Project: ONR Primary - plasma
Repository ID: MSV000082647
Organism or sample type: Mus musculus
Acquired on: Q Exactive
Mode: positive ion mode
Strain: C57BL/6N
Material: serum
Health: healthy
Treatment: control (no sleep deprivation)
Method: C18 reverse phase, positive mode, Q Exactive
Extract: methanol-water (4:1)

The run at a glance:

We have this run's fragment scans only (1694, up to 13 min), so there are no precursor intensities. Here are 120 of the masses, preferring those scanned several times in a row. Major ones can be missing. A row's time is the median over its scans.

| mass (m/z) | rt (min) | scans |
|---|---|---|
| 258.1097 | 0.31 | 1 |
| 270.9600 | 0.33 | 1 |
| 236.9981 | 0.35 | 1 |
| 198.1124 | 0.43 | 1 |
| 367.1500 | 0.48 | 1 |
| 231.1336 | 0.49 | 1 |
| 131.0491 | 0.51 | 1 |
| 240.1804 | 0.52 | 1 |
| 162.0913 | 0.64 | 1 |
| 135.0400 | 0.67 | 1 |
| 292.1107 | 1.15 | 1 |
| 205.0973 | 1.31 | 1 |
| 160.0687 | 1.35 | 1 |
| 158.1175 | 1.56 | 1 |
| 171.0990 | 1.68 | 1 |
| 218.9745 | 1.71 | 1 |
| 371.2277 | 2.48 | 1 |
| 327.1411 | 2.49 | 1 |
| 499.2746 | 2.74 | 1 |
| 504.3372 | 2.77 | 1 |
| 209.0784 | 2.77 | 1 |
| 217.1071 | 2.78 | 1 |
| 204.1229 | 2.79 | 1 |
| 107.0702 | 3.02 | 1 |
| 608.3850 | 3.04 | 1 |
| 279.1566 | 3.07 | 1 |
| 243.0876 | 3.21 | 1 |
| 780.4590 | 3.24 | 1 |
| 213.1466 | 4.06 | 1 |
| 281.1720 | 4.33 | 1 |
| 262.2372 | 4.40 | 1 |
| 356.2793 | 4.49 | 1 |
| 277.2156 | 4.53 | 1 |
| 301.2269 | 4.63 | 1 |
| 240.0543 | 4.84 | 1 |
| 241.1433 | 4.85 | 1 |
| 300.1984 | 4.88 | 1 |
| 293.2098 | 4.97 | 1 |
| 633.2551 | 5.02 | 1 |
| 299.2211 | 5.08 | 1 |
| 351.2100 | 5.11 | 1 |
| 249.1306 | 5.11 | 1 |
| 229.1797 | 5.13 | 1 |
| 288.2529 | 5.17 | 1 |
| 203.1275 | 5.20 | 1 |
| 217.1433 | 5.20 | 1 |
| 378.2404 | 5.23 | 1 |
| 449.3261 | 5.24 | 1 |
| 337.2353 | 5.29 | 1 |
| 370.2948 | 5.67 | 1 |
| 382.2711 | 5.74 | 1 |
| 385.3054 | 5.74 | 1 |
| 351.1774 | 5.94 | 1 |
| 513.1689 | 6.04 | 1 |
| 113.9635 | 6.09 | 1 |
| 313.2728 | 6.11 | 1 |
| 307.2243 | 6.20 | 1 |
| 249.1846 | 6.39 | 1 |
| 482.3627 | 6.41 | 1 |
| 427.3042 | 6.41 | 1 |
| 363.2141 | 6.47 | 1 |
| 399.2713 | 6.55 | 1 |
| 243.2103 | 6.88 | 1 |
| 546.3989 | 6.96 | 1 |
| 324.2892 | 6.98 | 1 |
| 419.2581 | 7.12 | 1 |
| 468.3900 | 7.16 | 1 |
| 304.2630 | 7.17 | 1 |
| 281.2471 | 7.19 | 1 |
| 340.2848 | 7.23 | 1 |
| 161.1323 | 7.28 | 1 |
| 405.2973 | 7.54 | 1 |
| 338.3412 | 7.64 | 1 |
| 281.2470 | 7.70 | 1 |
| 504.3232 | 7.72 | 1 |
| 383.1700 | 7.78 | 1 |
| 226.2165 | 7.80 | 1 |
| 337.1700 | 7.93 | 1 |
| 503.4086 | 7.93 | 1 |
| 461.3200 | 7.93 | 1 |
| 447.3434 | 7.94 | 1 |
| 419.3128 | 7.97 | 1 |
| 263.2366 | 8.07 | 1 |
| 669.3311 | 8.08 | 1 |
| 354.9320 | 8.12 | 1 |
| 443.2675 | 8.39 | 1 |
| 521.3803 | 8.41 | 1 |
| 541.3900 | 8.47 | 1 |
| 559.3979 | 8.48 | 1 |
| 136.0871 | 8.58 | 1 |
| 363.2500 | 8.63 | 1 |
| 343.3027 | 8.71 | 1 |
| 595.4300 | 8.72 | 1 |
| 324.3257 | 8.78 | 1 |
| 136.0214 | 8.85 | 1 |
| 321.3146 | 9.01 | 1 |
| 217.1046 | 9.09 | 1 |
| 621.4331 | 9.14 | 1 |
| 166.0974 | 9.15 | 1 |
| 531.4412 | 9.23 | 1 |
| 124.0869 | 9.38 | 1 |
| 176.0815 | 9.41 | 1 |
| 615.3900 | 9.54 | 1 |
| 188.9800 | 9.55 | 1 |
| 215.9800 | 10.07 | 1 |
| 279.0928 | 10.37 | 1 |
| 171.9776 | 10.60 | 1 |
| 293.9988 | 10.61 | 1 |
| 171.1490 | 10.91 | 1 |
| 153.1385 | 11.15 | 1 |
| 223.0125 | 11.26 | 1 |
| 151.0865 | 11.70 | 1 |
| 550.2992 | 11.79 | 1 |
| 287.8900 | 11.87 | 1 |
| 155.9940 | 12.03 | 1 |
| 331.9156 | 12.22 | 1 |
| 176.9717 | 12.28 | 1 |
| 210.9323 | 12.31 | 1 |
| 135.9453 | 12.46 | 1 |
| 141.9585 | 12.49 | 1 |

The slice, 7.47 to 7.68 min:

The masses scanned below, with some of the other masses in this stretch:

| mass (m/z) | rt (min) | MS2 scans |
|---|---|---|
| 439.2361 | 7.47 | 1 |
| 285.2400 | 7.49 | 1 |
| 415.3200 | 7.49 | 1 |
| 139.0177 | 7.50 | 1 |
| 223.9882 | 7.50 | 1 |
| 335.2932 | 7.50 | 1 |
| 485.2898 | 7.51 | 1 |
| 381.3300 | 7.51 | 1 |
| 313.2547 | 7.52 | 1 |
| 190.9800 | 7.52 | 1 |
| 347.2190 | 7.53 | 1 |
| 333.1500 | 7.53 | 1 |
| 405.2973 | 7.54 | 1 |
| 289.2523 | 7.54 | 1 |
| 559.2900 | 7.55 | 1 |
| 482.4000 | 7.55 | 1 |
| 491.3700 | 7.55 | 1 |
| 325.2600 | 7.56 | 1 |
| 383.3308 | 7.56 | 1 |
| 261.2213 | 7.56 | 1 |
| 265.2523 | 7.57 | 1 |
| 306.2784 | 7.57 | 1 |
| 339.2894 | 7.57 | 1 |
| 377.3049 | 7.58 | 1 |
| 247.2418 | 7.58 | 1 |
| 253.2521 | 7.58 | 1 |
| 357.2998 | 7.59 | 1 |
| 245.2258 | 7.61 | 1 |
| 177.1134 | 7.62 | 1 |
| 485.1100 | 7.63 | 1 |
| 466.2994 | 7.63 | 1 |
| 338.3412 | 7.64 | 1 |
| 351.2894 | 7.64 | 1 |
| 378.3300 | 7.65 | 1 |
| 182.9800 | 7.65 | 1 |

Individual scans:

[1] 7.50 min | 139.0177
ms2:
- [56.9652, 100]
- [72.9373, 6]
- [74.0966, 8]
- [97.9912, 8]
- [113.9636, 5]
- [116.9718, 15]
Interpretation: Reads as inorganic or metal-containing ion.

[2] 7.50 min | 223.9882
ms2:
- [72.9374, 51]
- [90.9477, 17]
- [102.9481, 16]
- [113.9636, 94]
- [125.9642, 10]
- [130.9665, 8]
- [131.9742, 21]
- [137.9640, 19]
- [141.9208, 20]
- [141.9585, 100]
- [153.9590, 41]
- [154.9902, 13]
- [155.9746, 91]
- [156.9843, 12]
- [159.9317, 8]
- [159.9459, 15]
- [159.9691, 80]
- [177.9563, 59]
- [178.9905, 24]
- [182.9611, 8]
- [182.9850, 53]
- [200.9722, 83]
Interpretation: Reads as inorganic or metal-containing ion.

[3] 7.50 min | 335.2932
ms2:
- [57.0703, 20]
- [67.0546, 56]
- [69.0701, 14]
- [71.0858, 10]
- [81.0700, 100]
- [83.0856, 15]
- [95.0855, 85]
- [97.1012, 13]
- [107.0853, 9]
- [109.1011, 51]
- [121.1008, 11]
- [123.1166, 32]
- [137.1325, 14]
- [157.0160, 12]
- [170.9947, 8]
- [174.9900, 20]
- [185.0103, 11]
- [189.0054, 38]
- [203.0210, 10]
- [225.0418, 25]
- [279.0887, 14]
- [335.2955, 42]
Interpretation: Ion formula C22H39O2+; adduct and structure open.
Peak formulas, by exact mass:
57.0703 C4H9+
67.0546 C5H7+
69.0701 C5H9+
71.0858 C5H11+
81.0700 C6H9+
83.0856 C6H11+
95.0855 C7H11+
97.1012 C7H13+
107.0853 C8H11+
109.1011 C8H13+
121.1008 C9H13+
123.1166 C9H15+
137.1325 C10H17+
335.2955 C22H39O2+ (precursor)

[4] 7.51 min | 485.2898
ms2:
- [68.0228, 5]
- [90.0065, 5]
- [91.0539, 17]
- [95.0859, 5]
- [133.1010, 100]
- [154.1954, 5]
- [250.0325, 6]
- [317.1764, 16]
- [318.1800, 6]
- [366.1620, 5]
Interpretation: Likely CCCc1ccc(C2OC(C(O)CO)C3OC(c4ccc(CCC)cc4)OC(CCC)C3O2)cc1 (C29H40O6, [M+H]+).
Possible structures for C29H40O6 [M+H]+ (probability):
0.79 CCCc1ccc(C2OC(C(O)CO)C3OC(c4ccc(CCC)cc4)OC(CCC)C3O2)cc1
0.21 not listed
Peak formulas, by exact mass:
91.0539 C7H7+ benzyl/tropylium
95.0859 C7H11+
133.1010 C10H13+

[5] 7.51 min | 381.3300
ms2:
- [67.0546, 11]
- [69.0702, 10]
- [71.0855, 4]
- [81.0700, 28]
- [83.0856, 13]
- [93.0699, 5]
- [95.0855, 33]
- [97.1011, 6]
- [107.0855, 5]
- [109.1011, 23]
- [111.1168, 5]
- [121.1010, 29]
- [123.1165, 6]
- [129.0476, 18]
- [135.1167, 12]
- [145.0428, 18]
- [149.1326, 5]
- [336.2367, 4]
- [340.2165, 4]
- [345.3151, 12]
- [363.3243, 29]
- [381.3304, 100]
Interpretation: Small ions: 149.1326 C11H17+, 135.1167 C10H15+, 123.1165 C9H15+, 121.1010 C9H13+, 111.1168 C8H15+, 109.1011 C8H13+, 107.0855 C8H11+, 97.1011 C7H13+, 95.0855 C7H11+, 93.0699 C7H9+, 83.0856 C6H11+, 81.0700 C6H9+, 71.0855 C5H11+, 69.0702 C5H9+, 67.0546 C5H7+.

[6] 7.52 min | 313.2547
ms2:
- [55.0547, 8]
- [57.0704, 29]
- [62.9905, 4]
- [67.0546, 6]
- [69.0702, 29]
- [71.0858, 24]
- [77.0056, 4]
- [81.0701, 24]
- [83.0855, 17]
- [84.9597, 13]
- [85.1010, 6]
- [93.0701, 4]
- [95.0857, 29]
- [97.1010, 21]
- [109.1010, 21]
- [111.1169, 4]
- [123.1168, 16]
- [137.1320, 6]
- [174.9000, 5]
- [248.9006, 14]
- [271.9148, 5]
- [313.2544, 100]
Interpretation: Small ions: 137.1320 C10H17+, 123.1168 C9H15+, 111.1169 C8H15+, 109.1010 C8H13+, 97.1010 C7H13+, 95.0857 C7H11+, 93.0701 C7H9+, 85.1010 C6H13+, 83.0855 C6H11+, 81.0701 C6H9+, 71.0858 C5H11+, 69.0702 C5H9+, 67.0546 C5H7+, 57.0704 C4H9+, 55.0547 C4H7+. Tentative formulas, best first: C19H37OS+ 0.29.

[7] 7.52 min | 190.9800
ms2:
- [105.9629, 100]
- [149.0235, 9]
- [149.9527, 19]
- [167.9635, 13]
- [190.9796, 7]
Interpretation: Reads as inorganic or metal-containing ion.

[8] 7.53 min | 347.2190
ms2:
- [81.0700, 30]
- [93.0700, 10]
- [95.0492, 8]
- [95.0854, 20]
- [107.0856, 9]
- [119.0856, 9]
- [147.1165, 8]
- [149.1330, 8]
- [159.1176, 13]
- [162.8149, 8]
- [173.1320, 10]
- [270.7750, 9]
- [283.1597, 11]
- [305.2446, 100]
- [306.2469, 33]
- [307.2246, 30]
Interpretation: Ion formula probably C19H32NaO4+. Another ion of the same compound would help confirm this.

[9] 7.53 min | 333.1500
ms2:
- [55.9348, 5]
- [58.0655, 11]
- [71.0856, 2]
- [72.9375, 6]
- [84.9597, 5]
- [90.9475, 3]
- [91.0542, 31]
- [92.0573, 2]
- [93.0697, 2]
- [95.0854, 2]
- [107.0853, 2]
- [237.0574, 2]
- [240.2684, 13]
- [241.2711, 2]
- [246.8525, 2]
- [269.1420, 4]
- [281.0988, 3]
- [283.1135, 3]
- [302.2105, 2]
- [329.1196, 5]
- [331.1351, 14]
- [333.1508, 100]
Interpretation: Reads as iron adduct ion (FeC16H27N3O+).

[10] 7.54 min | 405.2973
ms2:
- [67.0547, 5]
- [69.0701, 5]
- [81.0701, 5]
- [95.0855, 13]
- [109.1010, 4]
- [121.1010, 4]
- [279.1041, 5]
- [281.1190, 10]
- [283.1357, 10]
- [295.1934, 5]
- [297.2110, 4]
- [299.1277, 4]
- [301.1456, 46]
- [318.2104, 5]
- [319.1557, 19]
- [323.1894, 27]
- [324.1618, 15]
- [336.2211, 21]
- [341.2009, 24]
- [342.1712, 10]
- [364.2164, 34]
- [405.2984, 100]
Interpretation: Small ions: 121.1010 C9H13+, 109.1010 C8H13+, 95.0855 C7H11+, 81.0701 C6H9+, 69.0701 C5H9+, 67.0547 C5H7+.

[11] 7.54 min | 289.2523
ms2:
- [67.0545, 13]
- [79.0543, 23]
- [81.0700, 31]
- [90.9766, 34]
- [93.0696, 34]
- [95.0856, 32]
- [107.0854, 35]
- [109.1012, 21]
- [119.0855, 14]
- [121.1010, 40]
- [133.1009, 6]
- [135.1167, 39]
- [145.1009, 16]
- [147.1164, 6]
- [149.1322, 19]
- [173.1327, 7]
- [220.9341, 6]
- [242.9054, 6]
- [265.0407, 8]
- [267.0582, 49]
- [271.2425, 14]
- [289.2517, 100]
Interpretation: Ion formula C20H33O+; adduct and structure open. Class: Fatty Acyls.
Peak formulas, by exact mass:
67.0545 C5H7+
79.0543 C6H7+
81.0700 C6H9+
93.0696 C7H9+
95.0856 C7H11+
107.0854 C8H11+
109.1012 C8H13+
119.0855 C9H11+
121.1010 C9H13+
133.1009 C10H13+
135.1167 C10H15+
145.1009 C11H13+
147.1164 C11H15+
149.1322 C11H17+
173.1327 C13H17+
271.2425 C20H31+
289.2517 C20H33O+ (precursor)

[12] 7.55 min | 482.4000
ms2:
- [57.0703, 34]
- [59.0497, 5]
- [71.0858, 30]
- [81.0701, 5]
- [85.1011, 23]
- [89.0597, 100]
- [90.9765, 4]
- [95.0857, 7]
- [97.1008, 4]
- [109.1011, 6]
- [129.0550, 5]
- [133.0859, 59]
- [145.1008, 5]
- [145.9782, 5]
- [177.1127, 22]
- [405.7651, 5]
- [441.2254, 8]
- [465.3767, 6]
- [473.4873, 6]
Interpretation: Small ions: 133.0859 C6H13O3+, 129.0550 C6H9O3+, 109.1011 C8H13+, 95.0857 C7H11+, 89.0597 C4H9O2+, 85.1011 C6H13+, 71.0858 C5H11+, 57.0703 C4H9+. Often a marker: 133.0859 (polyethylene glycol unit), 89.0597 (polyethylene glycol unit); isomers are possible.

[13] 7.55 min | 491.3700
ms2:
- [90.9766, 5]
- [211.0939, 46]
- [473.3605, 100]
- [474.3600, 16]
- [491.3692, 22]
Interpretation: Mass differences fit H2O to 473.3605. Tentative formulas, best first: C28H52NaO5+ 0.57. Top candidate: [M+Na]+ of C28H52O5. Assuming C28H52NaO5+: fragment formulas: 473.3605 C28H50NaO4+, 211.0939 C9H16NaO4+.

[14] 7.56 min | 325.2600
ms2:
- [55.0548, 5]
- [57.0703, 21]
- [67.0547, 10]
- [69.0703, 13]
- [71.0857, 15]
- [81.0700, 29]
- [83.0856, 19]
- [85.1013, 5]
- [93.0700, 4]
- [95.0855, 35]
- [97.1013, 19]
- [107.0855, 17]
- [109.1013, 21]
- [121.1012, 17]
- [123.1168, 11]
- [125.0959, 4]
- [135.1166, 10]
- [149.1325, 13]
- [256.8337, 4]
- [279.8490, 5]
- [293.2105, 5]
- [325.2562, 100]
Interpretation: Small ions: 149.1325 C11H17+, 135.1166 C10H15+, 125.0959 C8H13O+, 123.1168 C9H15+, 121.1012 C9H13+, 109.1013 C8H13+, 107.0855 C8H11+, 97.1013 C7H13+, 95.0855 C7H11+, 93.0700 C7H9+, 85.1013 C6H13+, 83.0856 C6H11+, 81.0700 C6H9+, 71.0857 C5H11+, 69.0703 C5H9+, 67.0547 C5H7+, 57.0703 C4H9+, 55.0548 C4H7+. Tentative formulas, best first: C17H33N4O2+ 0.20.

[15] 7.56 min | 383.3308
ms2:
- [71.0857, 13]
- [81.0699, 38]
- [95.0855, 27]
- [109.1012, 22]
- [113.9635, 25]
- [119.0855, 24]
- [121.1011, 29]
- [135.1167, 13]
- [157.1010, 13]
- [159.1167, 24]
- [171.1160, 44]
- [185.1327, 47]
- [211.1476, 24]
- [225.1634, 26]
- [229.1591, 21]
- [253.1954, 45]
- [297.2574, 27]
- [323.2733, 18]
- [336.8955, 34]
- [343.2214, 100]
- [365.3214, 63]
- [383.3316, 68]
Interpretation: Ion formula probably C27H43O+. Class: Steroids and steroid derivatives.
Possible structures (probability):
0.20 CC(C)CCCC(C)C1CC=C2C3=C(CCC21C)C1(C)CCC(O)CC1=CC3 as [M+H]+
0.06 25-Dehydrovitamin D3, C=C(C)CCCC(C)C1CCC2C(=CC=C3CC(O)CCC3=C)CCCC21C as [M+H]+
0.05 alfacalcidol, C=C1C(=CC=C2CCCC3(C)C2CCC3C(C)CCCC(C)C)CC(O)CC1O as [M+H-H2O]+
0.69 not listed
Peak formulas, by exact mass:
71.0857 C5H11+
81.0699 C6H9+
95.0855 C7H11+
109.1012 C8H13+
119.0855 C9H11+
121.1011 C9H13+
135.1167 C10H15+
157.1010 C12H13+
159.1167 C12H15+
171.1160 C13H15+
185.1327 C14H17+
211.1476 C16H19+
225.1634 C17H21+
229.1591 C16H21O+
253.1954 C19H25+
297.2574 C22H33+
323.2733 C24H35+
365.3214 C27H41+
383.3316 C27H43O+ (precursor)

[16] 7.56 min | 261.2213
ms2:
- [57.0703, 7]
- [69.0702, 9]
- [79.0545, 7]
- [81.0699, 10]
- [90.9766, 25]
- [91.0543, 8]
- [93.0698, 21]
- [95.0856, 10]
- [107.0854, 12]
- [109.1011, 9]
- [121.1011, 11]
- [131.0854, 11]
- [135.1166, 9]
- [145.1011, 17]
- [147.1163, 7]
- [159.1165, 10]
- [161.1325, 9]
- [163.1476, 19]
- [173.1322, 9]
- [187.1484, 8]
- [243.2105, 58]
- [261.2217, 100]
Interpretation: A weak lead: FA 18:3, C18H30O2, [M+H-H2O]+.
Peak formulas, by exact mass:
57.0703 C4H9+
69.0702 C5H9+
79.0545 C6H7+
81.0699 C6H9+
91.0543 C7H7+
93.0698 C7H9+
95.0856 C7H11+
107.0854 C8H11+
109.1011 C8H13+
121.1011 C9H13+
131.0854 C10H11+
135.1166 C10H15+
145.1011 C11H13+
147.1163 C11H15+
159.1165 C12H15+
161.1325 C12H17+
163.1476 C12H19+
173.1322 C13H17+
187.1484 C14H19+
243.2105 C18H27+
261.2217 C18H29O+ (precursor)

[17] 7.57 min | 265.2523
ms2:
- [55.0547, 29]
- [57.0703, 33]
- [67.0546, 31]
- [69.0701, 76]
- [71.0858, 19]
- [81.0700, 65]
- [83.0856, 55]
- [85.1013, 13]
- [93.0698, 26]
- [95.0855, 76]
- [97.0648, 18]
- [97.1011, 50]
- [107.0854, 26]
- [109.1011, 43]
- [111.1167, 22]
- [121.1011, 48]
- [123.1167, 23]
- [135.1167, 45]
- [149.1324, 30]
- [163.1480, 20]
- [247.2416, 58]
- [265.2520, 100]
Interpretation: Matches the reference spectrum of FA 18:1: C18H34O2, ion [M+H-H2O]+. Belongs to fatty acid.
Peak formulas, by exact mass:
55.0547 C4H7+
57.0703 C4H9+
67.0546 C5H7+
69.0701 C5H9+
71.0858 C5H11+
81.0700 C6H9+
83.0856 C6H11+
85.1013 C6H13+
93.0698 C7H9+
95.0855 C7H11+
97.0648 C6H9O+
97.1011 C7H13+
107.0854 C8H11+
109.1011 C8H13+
111.1167 C8H15+
121.1011 C9H13+
123.1167 C9H15+
135.1167 C10H15+
149.1324 C11H17+
163.1480 C12H19+
247.2416 C18H31+
265.2520 C18H33O+ (precursor)

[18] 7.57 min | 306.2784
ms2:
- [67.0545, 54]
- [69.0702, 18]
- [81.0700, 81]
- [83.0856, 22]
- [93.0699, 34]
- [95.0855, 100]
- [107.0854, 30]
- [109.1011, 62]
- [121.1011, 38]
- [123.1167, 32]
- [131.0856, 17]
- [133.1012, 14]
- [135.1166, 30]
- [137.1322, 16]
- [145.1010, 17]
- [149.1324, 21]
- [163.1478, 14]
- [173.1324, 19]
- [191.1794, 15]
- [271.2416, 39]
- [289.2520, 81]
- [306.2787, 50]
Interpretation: Ion formula C20H36NO+; adduct and structure open.
Peak formulas, by exact mass:
67.0545 C5H7+
69.0702 C5H9+
81.0700 C6H9+
83.0856 C6H11+
93.0699 C7H9+
95.0855 C7H11+
107.0854 C8H11+
109.1011 C8H13+
121.1011 C9H13+
123.1167 C9H15+
131.0856 C10H11+
133.1012 C10H13+
135.1166 C10H15+
137.1322 C10H17+
145.1010 C11H13+
149.1324 C11H17+
163.1478 C12H19+
191.1794 C14H23+
271.2416 C20H31+
289.2520 C20H33O+
306.2787 C20H36NO+ (precursor)

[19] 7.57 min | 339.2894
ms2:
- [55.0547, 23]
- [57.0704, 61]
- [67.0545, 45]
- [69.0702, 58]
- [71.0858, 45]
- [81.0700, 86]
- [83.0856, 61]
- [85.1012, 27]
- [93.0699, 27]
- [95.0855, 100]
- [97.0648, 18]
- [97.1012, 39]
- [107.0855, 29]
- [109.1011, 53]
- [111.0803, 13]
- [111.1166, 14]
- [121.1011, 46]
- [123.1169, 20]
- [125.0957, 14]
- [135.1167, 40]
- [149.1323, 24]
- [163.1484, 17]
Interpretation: Likely formula C21H40O4 ([M+H-H2O]+, ion C21H39O3+). Class: Glycerolipids.
Peak formulas, by exact mass:
55.0547 C4H7+
57.0704 C4H9+
67.0545 C5H7+
69.0702 C5H9+
71.0858 C5H11+
81.0700 C6H9+
83.0856 C6H11+
85.1012 C6H13+
93.0699 C7H9+
95.0855 C7H11+
97.0648 C6H9O+
97.1012 C7H13+
107.0855 C8H11+
109.1011 C8H13+
111.0803 C7H11O+
111.1166 C8H15+
121.1011 C9H13+
123.1169 C9H15+
125.0957 C8H13O+
135.1167 C10H15+
149.1323 C11H17+
163.1484 C12H19+

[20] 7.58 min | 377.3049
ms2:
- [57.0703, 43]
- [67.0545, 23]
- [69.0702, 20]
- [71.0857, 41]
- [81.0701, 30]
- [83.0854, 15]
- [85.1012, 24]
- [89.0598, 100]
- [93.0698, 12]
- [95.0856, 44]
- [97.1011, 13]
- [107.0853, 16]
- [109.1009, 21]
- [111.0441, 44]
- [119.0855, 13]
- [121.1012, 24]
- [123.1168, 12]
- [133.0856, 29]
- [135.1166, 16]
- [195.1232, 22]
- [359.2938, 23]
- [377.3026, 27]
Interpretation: Ion formula C24H41O3+; adduct and structure open.
Peak formulas, by exact mass:
57.0703 C4H9+
67.0545 C5H7+
69.0702 C5H9+
71.0857 C5H11+
81.0701 C6H9+
83.0854 C6H11+
85.1012 C6H13+
93.0698 C7H9+
95.0856 C7H11+
97.1011 C7H13+
107.0853 C8H11+
109.1009 C8H13+
111.0441 C6H7O2+
119.0855 C9H11+
121.1012 C9H13+
123.1168 C9H15+
135.1166 C10H15+
359.2938 C24H39O2+
377.3026 C24H41O3+ (precursor)

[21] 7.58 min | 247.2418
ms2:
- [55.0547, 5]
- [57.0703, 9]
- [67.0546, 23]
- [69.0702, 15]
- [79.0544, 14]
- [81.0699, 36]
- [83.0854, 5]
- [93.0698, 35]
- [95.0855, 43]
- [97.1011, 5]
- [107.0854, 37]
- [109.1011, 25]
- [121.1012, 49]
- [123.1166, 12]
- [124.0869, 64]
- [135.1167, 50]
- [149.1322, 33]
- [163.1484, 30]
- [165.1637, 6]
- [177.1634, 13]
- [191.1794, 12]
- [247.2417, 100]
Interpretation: Elutes with scan 17, and the two masses fit one molecule, C18H34O2, as [M+H-H2O]+ there and [M+H-2H2O]+ here. That would make the ion C18H31+.
Peak formulas, by exact mass:
55.0547 C4H7+
57.0703 C4H9+
67.0546 C5H7+
69.0702 C5H9+
79.0544 C6H7+
81.0699 C6H9+
83.0854 C6H11+
93.0698 C7H9+
95.0855 C7H11+
97.1011 C7H13+
107.0854 C8H11+
109.1011 C8H13+
121.1012 C9H13+
123.1166 C9H15+
135.1167 C10H15+
149.1322 C11H17+
163.1484 C12H19+
165.1637 C12H21+
177.1634 C13H21+
191.1794 C14H23+
247.2417 C18H31+ (precursor)

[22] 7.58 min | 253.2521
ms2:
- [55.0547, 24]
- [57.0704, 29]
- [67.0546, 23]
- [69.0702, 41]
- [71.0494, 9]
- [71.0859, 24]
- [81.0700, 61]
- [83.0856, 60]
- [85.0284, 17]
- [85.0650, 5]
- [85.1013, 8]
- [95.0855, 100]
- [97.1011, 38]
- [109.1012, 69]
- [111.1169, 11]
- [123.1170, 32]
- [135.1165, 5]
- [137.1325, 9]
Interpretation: Ion formula C17H33O+; adduct and structure open.
Peak formulas, by exact mass:
55.0547 C4H7+
57.0704 C4H9+
67.0546 C5H7+
69.0702 C5H9+
71.0494 C4H7O+
71.0859 C5H11+
81.0700 C6H9+
83.0856 C6H11+
85.0650 C5H9O+
85.1013 C6H13+
95.0855 C7H11+
97.1011 C7H13+
109.1012 C8H13+
111.1169 C8H15+
123.1170 C9H15+
135.1165 C10H15+
137.1325 C10H17+

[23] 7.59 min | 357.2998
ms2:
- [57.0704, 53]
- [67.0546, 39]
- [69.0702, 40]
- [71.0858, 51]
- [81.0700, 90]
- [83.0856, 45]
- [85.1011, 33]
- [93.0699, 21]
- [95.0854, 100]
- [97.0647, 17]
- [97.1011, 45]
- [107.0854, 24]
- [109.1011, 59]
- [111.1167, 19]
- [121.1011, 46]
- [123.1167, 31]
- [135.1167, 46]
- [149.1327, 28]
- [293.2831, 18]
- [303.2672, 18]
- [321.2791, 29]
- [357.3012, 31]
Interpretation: Elutes with scan 19, and together they fit one molecule, C21H40O4, as [M+H-H2O]+ there and [M+H]+ here. Lipid MG 18:1 (C21H40O4, [M+H]+); chains and positions are not fixed.
Peak formulas, by exact mass:
57.0704 C4H9+
67.0546 C5H7+
69.0702 C5H9+
71.0858 C5H11+
81.0700 C6H9+
83.0856 C6H11+
85.1011 C6H13+
93.0699 C7H9+
95.0854 C7H11+
97.0647 C6H9O+
97.1011 C7H13+
107.0854 C8H11+
109.1011 C8H13+
111.1167 C8H15+
121.1011 C9H13+
123.1167 C9H15+
135.1167 C10H15+
149.1327 C11H17+
293.2831 C20H37O+
303.2672 C21H35O+
321.2791 C21H37O2+
357.3012 C21H41O4+ (precursor)

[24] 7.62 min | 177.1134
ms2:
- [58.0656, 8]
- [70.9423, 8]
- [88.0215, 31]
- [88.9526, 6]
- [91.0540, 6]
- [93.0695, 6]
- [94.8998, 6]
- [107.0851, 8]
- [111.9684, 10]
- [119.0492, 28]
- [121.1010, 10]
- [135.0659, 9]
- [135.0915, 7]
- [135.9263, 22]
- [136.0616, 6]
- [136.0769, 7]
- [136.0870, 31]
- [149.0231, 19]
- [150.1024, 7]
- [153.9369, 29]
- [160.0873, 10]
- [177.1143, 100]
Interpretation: Ion formula C9H13N4+; adduct and structure open. Another ion of the same compound would help confirm this.

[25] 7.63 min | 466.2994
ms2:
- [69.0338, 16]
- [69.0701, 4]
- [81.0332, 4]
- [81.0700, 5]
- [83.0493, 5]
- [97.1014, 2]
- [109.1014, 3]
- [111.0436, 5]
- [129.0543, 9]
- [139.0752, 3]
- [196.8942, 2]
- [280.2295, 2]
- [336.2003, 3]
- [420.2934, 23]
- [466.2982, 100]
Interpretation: Mass differences fit CH2O2 to 420.2934. Small ions: 109.1014 C8H13+, 97.1014 C7H13+, 83.0493 C5H7O+, 81.0700 C6H9+, 69.0701 C5H9+, 69.0338 C4H5O+. Tentative formulas, best first: C26H44NO4S+ 0.42.

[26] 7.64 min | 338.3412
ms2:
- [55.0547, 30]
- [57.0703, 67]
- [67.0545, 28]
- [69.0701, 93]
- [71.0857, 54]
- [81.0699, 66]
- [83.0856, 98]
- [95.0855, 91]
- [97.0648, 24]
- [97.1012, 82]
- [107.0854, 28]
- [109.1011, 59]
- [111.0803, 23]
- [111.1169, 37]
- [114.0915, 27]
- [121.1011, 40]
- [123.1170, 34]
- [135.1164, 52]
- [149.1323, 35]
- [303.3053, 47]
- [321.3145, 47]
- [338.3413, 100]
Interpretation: Likely formula C22H43NO ([M+H]+, ion C22H44NO+). Class: Fatty Acyls.
Peak formulas, by exact mass:
55.0547 C4H7+
57.0703 C4H9+
67.0545 C5H7+
69.0701 C5H9+
71.0857 C5H11+
81.0699 C6H9+
83.0856 C6H11+
95.0855 C7H11+
97.0648 C6H9O+
97.1012 C7H13+
107.0854 C8H11+
109.1011 C8H13+
111.0803 C7H11O+
111.1169 C8H15+
114.0915 C6H12NO+
121.1011 C9H13+
123.1170 C9H15+
135.1164 C10H15+
149.1323 C11H17+
303.3053 C22H39+
321.3145 C22H41O+
338.3413 C22H44NO+ (precursor)

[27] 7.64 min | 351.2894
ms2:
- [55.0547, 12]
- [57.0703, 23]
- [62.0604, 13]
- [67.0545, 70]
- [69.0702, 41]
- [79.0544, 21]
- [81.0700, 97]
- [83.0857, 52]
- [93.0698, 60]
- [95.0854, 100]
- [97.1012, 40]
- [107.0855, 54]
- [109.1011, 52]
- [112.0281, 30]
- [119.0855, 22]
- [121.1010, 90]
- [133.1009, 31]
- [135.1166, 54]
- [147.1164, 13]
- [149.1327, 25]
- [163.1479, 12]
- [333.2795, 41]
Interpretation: Ion formula C22H39O3+; adduct and structure open.
Peak formulas, by exact mass:
55.0547 C4H7+
57.0703 C4H9+
67.0545 C5H7+
69.0702 C5H9+
79.0544 C6H7+
81.0700 C6H9+
83.0857 C6H11+
93.0698 C7H9+
95.0854 C7H11+
97.1012 C7H13+
107.0855 C8H11+
109.1011 C8H13+
119.0855 C9H11+
121.1010 C9H13+
133.1009 C10H13+
135.1166 C10H15+
147.1164 C11H15+
149.1327 C11H17+
163.1479 C12H19+
333.2795 C22H37O2+

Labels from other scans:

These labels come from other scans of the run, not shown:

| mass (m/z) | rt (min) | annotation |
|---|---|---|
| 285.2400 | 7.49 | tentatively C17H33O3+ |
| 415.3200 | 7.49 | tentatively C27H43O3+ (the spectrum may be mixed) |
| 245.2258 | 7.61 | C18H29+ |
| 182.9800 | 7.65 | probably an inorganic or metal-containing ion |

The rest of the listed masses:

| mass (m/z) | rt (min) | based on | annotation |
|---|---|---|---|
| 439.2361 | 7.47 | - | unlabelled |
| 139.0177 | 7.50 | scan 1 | probably an inorganic or metal-containing ion |
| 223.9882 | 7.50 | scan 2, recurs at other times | probably an inorganic or metal-containing ion (perhaps background, or a peak's tail) |
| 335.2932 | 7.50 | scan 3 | C22H39O2+ |
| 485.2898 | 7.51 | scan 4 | likely CCCc1ccc(C2OC(C(O)CO)C3OC(c4ccc(CCC)cc4)OC(CCC)C3O2)cc1, C29H40O6 [M+H]+ |
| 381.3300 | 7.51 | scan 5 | unlabelled |
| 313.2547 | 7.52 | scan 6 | unlabelled |
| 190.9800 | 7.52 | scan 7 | probably an inorganic or metal-containing ion |
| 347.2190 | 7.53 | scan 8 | tentatively C19H32NaO4+ |
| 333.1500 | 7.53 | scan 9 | probably an iron adduct ion |
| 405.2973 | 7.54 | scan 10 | unlabelled |
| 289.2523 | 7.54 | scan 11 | C20H33O+ |
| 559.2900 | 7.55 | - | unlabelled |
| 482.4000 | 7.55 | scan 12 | unlabelled |
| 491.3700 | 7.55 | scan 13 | unlabelled |
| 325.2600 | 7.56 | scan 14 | unlabelled |
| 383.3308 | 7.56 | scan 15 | tentatively C27H43O+ |
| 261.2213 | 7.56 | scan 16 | tentatively FA 18:3, C18H30O2 [M+H-H2O]+ |
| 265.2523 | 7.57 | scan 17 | putatively FA 18:1, C18H34O2 [M+H-H2O]+ |
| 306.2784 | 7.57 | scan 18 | C20H36NO+ |
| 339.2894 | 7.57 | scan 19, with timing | probably [M+H-H2O]+ of the molecule that gives 357.2998 (MG 18:1) |
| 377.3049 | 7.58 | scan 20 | C24H41O3+ |
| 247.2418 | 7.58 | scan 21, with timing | probably [M+H-2H2O]+ of the molecule that gives 265.2523 (putatively FA 18:1) |
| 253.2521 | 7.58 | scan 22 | C17H33O+ |
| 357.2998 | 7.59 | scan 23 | MG 18:1, C21H40O4 [M+H]+ |
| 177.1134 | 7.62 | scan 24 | probably C9H13N4+ |
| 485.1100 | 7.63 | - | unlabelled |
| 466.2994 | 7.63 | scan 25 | unlabelled |
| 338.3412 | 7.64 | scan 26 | probably C22H43NO [M+H]+ |
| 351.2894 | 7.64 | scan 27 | C22H39O3+ |
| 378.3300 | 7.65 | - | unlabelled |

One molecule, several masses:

- At 7.57 min, 2 masses probably come from one molecule, putatively FA 18:1 (C18H34O2): 265.2523 [M+H-H2O]+ and 247.2418 [M+H-2H2O]+.
- At 7.59 min, 2 masses probably come from one molecule, MG 18:1 (C21H40O4): 357.2998 [M+H]+ and 339.2894 [M+H-H2O]+.